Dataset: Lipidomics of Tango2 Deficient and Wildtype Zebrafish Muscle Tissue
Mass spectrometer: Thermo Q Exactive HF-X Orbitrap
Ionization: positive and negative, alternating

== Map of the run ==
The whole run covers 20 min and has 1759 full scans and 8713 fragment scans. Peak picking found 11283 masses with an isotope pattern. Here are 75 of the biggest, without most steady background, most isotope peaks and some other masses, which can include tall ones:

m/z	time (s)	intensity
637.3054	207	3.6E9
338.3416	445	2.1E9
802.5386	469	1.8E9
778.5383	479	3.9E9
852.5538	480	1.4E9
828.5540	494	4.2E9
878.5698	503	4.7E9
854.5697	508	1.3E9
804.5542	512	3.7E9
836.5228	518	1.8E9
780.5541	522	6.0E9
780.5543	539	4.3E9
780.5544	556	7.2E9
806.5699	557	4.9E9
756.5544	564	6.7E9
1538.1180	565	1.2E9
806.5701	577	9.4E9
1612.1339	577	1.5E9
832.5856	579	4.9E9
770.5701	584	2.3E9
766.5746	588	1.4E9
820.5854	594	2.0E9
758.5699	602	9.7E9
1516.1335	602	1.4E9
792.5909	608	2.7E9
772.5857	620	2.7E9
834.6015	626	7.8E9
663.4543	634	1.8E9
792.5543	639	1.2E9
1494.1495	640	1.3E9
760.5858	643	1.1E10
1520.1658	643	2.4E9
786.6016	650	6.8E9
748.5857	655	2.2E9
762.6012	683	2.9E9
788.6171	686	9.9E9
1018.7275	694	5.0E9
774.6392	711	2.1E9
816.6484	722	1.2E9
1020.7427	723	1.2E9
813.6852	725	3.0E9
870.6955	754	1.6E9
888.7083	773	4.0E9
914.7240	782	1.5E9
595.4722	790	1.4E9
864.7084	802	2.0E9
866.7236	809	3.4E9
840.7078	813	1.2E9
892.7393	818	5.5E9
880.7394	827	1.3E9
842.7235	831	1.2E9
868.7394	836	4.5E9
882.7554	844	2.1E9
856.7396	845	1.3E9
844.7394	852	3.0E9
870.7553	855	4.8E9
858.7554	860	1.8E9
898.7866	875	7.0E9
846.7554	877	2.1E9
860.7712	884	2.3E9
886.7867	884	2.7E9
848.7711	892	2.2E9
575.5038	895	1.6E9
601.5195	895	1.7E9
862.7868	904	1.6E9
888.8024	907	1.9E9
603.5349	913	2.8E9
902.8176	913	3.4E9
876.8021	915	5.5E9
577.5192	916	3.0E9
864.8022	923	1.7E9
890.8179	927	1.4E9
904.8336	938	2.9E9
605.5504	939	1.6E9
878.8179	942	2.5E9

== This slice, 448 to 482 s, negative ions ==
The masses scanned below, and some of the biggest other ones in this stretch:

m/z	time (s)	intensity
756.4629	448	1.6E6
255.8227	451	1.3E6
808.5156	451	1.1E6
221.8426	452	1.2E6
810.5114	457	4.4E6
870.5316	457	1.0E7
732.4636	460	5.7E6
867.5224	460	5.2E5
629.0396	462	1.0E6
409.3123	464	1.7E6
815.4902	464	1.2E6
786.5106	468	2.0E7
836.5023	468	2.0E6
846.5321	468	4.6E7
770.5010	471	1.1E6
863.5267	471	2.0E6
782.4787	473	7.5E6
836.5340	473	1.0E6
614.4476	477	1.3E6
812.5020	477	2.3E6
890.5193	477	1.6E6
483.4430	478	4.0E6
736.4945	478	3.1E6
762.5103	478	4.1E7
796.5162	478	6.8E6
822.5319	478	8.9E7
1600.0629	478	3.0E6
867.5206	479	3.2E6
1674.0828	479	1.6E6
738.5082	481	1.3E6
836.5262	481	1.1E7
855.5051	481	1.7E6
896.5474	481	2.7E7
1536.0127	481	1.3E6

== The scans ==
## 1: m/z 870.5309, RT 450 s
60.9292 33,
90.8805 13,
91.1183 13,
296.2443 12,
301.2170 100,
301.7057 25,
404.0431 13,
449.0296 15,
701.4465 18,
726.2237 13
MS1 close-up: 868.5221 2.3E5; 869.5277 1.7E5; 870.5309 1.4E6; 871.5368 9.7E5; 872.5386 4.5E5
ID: Best ion formula, uncertain: C49H77NO10P-.

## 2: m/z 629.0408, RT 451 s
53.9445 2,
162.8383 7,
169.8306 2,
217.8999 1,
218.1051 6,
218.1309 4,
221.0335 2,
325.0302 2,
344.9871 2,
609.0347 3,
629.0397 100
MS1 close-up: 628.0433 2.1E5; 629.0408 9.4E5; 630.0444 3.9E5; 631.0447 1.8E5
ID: Reads as inorganic or metal-containing ion. This scan alone may not settle the call. (p = 0.78)

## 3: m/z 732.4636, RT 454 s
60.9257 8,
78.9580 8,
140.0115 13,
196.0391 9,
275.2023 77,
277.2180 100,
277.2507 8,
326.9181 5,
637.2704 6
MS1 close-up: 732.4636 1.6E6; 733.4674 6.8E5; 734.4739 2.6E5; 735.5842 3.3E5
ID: Level 3: PE 18:3_18:4 | C41H68NO8P | [M-H]-.

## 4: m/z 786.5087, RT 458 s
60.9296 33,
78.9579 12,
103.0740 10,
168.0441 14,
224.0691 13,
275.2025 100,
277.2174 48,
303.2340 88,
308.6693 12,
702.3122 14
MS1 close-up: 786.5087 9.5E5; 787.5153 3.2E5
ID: Likely formula C45H74NO8P ([M-H]-, ion C45H73NO8P-). (p = 0.97).
Possible structures for C45H74NO8P [M-H]- (probability): CCC=CCC=CCC=CCC=CCCCCC(=O)OCC(COP(=O)(O)OCCN(C)C)OC(=O)CCCC=CCC=CCC=CCC=CCCCCC: 0.28; CCC=CCC=CCC=CCC=CCCCCCCC(=O)OCC(COP(=O)(O)OCCN(C)C)OC(=O)CCCCC=CCC=CCC=CCC=CCC: 0.24; none of these: 0.48

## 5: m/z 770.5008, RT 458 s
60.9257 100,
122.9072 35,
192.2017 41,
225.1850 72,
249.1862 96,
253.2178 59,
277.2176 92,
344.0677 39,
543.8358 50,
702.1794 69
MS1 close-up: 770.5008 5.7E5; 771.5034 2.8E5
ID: Best ion formula, uncertain: C41H73NO10P-.

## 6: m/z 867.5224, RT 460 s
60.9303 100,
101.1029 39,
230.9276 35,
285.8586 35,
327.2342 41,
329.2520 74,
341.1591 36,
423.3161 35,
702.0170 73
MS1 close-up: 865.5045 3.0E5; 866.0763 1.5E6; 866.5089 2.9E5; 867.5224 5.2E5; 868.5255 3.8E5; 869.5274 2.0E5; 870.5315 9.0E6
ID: Best ion formula, uncertain: C50H76O10P-. This scan alone may not settle the call. Some main peaks are unassigned, so the spectrum may be mixed.

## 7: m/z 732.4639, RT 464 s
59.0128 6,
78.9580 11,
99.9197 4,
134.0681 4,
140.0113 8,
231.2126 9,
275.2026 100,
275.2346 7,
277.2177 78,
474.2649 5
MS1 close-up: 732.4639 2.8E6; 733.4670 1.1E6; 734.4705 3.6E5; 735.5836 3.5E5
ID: [M-H]- of PE 18:3_18:4, C41H68NO8P (rule-based lipid annotation). Chain lengths come from the fragments; sn-positions and double-bond positions are open.

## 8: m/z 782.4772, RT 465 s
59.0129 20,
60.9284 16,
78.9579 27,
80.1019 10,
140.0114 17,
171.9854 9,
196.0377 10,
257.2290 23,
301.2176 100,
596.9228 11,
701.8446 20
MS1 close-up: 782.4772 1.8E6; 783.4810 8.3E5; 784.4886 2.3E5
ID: Lipid: PE 20:5_20:5 (C45H70NO8P, [M-H]-).

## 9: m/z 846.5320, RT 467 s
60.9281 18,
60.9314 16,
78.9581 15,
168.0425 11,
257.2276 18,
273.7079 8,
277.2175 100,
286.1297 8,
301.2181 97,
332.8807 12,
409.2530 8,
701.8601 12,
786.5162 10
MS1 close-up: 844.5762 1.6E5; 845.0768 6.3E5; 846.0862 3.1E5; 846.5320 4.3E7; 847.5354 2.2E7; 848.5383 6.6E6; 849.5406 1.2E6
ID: PC 18:3_20:5, C46H76NO8P, [M+HCOO]-; phosphatidylcholine by its class-specific fragments. Double-bond positions are not determined.

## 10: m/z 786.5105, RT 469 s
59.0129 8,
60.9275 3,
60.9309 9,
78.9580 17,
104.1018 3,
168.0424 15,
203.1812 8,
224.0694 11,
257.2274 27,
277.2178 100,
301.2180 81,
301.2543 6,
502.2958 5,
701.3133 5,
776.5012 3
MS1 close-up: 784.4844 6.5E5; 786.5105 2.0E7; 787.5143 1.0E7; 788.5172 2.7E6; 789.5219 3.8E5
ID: Likely formula C45H74NO8P ([M-H]-, ion C45H73NO8P-). (p = 0.98).
Possible structures for C45H74NO8P [M-H]- (probability): CCC=CCC=CCC=CCC=CCC=CCCCC(=O)OC(COC(=O)CCCCC=CCC=CCC=CCCCCC)COP(=O)(O)OCCN(C)C: 0.18; CCC=CCC=CCC=CCC=CCC=CCCCC(=O)OCC(COP(=O)(O)OCCN(C)C)OC(=O)CCCCCCCC=CCC=CCC=CCC: 0.17; none of these: 0.65

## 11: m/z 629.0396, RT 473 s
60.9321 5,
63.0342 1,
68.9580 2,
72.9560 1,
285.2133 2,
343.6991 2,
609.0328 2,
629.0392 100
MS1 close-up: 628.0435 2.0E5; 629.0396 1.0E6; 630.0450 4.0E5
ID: Reads as inorganic or metal-containing ion. (p = 0.65)

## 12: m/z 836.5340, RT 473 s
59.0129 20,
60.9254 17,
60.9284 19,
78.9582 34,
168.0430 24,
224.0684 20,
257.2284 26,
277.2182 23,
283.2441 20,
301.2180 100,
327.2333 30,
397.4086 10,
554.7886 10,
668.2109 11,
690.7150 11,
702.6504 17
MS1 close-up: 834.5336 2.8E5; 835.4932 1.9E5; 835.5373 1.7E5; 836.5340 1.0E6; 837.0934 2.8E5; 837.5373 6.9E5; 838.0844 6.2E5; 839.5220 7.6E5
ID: Best ion formula, uncertain: C46H77NO10P-.

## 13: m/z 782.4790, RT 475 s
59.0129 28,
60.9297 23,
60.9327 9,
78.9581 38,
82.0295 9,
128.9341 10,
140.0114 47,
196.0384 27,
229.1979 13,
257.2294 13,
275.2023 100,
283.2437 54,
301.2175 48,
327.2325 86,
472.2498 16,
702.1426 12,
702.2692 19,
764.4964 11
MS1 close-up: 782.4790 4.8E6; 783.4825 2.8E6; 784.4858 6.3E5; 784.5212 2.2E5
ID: Lipid: PE 40:10 (C45H70NO8P, [M-H]-).

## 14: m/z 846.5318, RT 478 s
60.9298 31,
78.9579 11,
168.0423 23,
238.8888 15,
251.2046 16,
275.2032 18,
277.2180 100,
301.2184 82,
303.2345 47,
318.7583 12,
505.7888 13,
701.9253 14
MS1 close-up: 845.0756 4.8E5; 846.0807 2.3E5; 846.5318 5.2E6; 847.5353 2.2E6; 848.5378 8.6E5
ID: Likely the lipid PE 40:8 (C45H74NO8P, [M+CH3COO]-). Another ion of the same compound would help confirm this. (p = 0.76)

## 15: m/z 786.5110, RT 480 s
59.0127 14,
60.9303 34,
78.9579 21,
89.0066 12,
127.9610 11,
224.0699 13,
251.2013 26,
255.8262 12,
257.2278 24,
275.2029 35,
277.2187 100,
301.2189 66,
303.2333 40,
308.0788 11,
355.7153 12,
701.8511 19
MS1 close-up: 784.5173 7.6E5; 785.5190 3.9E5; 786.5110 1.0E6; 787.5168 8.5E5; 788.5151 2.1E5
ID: Elutes with scan 14, and together they fit one molecule, C45H74NO8P, as [M+CH3COO]- there and [M-H]- here. So this ion is probably C45H73NO8P-.
Possible structures for C45H74NO8P [M-H]- (probability): CCC=CCC=CCC=CCC=CCC=CCCCC(=O)OC(COC(=O)CCCCC=CCC=CCC=CCCCCC)COP(=O)(O)OCCN(C)C: 0.16; CCC=CCC=CCC=CCC=CCC=CCCCC(=O)OCC(COP(=O)(O)OCCN(C)C)OC(=O)CCCCCCCC=CCC=CCC=CCC: 0.15; none of these: 0.69

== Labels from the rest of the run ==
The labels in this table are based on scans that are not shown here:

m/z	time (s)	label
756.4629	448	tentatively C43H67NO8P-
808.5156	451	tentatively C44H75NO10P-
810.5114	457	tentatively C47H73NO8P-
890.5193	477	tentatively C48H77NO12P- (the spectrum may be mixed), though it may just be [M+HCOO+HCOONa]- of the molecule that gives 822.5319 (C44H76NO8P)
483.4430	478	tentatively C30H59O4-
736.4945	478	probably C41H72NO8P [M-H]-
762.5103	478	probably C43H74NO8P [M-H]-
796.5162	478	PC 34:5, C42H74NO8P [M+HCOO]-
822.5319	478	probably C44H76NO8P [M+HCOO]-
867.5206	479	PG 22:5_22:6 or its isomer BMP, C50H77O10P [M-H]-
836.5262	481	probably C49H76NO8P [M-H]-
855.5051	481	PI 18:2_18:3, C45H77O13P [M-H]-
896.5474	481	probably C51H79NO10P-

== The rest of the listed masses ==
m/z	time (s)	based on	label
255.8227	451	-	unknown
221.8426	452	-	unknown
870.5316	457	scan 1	tentatively C49H77NO10P-
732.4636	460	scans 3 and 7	PE 18:3_18:4, C41H68NO8P [M-H]-
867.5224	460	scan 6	tentatively C50H76O10P- (the spectrum may be mixed)
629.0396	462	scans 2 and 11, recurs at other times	probably an inorganic or metal-containing ion (perhaps background, or a peak's tail)
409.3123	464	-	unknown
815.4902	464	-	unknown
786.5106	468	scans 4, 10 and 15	probably C45H74NO8P [M-H]-
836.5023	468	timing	probably [M+Cl]- of the molecule that gives 846.5321 (PC 18:3_20:5)
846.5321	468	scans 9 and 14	PC 18:3_20:5, C46H76NO8P [M+HCOO]-
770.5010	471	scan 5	tentatively C41H73NO10P-
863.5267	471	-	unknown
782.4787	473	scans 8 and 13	PE 20:5_20:5, C45H70NO8P [M-H]-
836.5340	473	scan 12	perhaps an isotope peak of C46H77NO10P-
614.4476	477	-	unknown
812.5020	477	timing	probably [M+Cl]- of the molecule that gives 822.5319 (C44H76NO8P)
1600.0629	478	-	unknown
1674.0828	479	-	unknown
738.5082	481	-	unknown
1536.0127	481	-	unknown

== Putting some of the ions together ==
- At 468 s, 2 masses probably come from one molecule, PC 18:3_20:5 (C46H76NO8P): 846.5321 [M+HCOO]- and 836.5023 [M+Cl]-.
- At 478 s, 2 masses probably come from one molecule, C44H76NO8P: 822.5319 [M+HCOO]- and 812.5020 [M+Cl]-.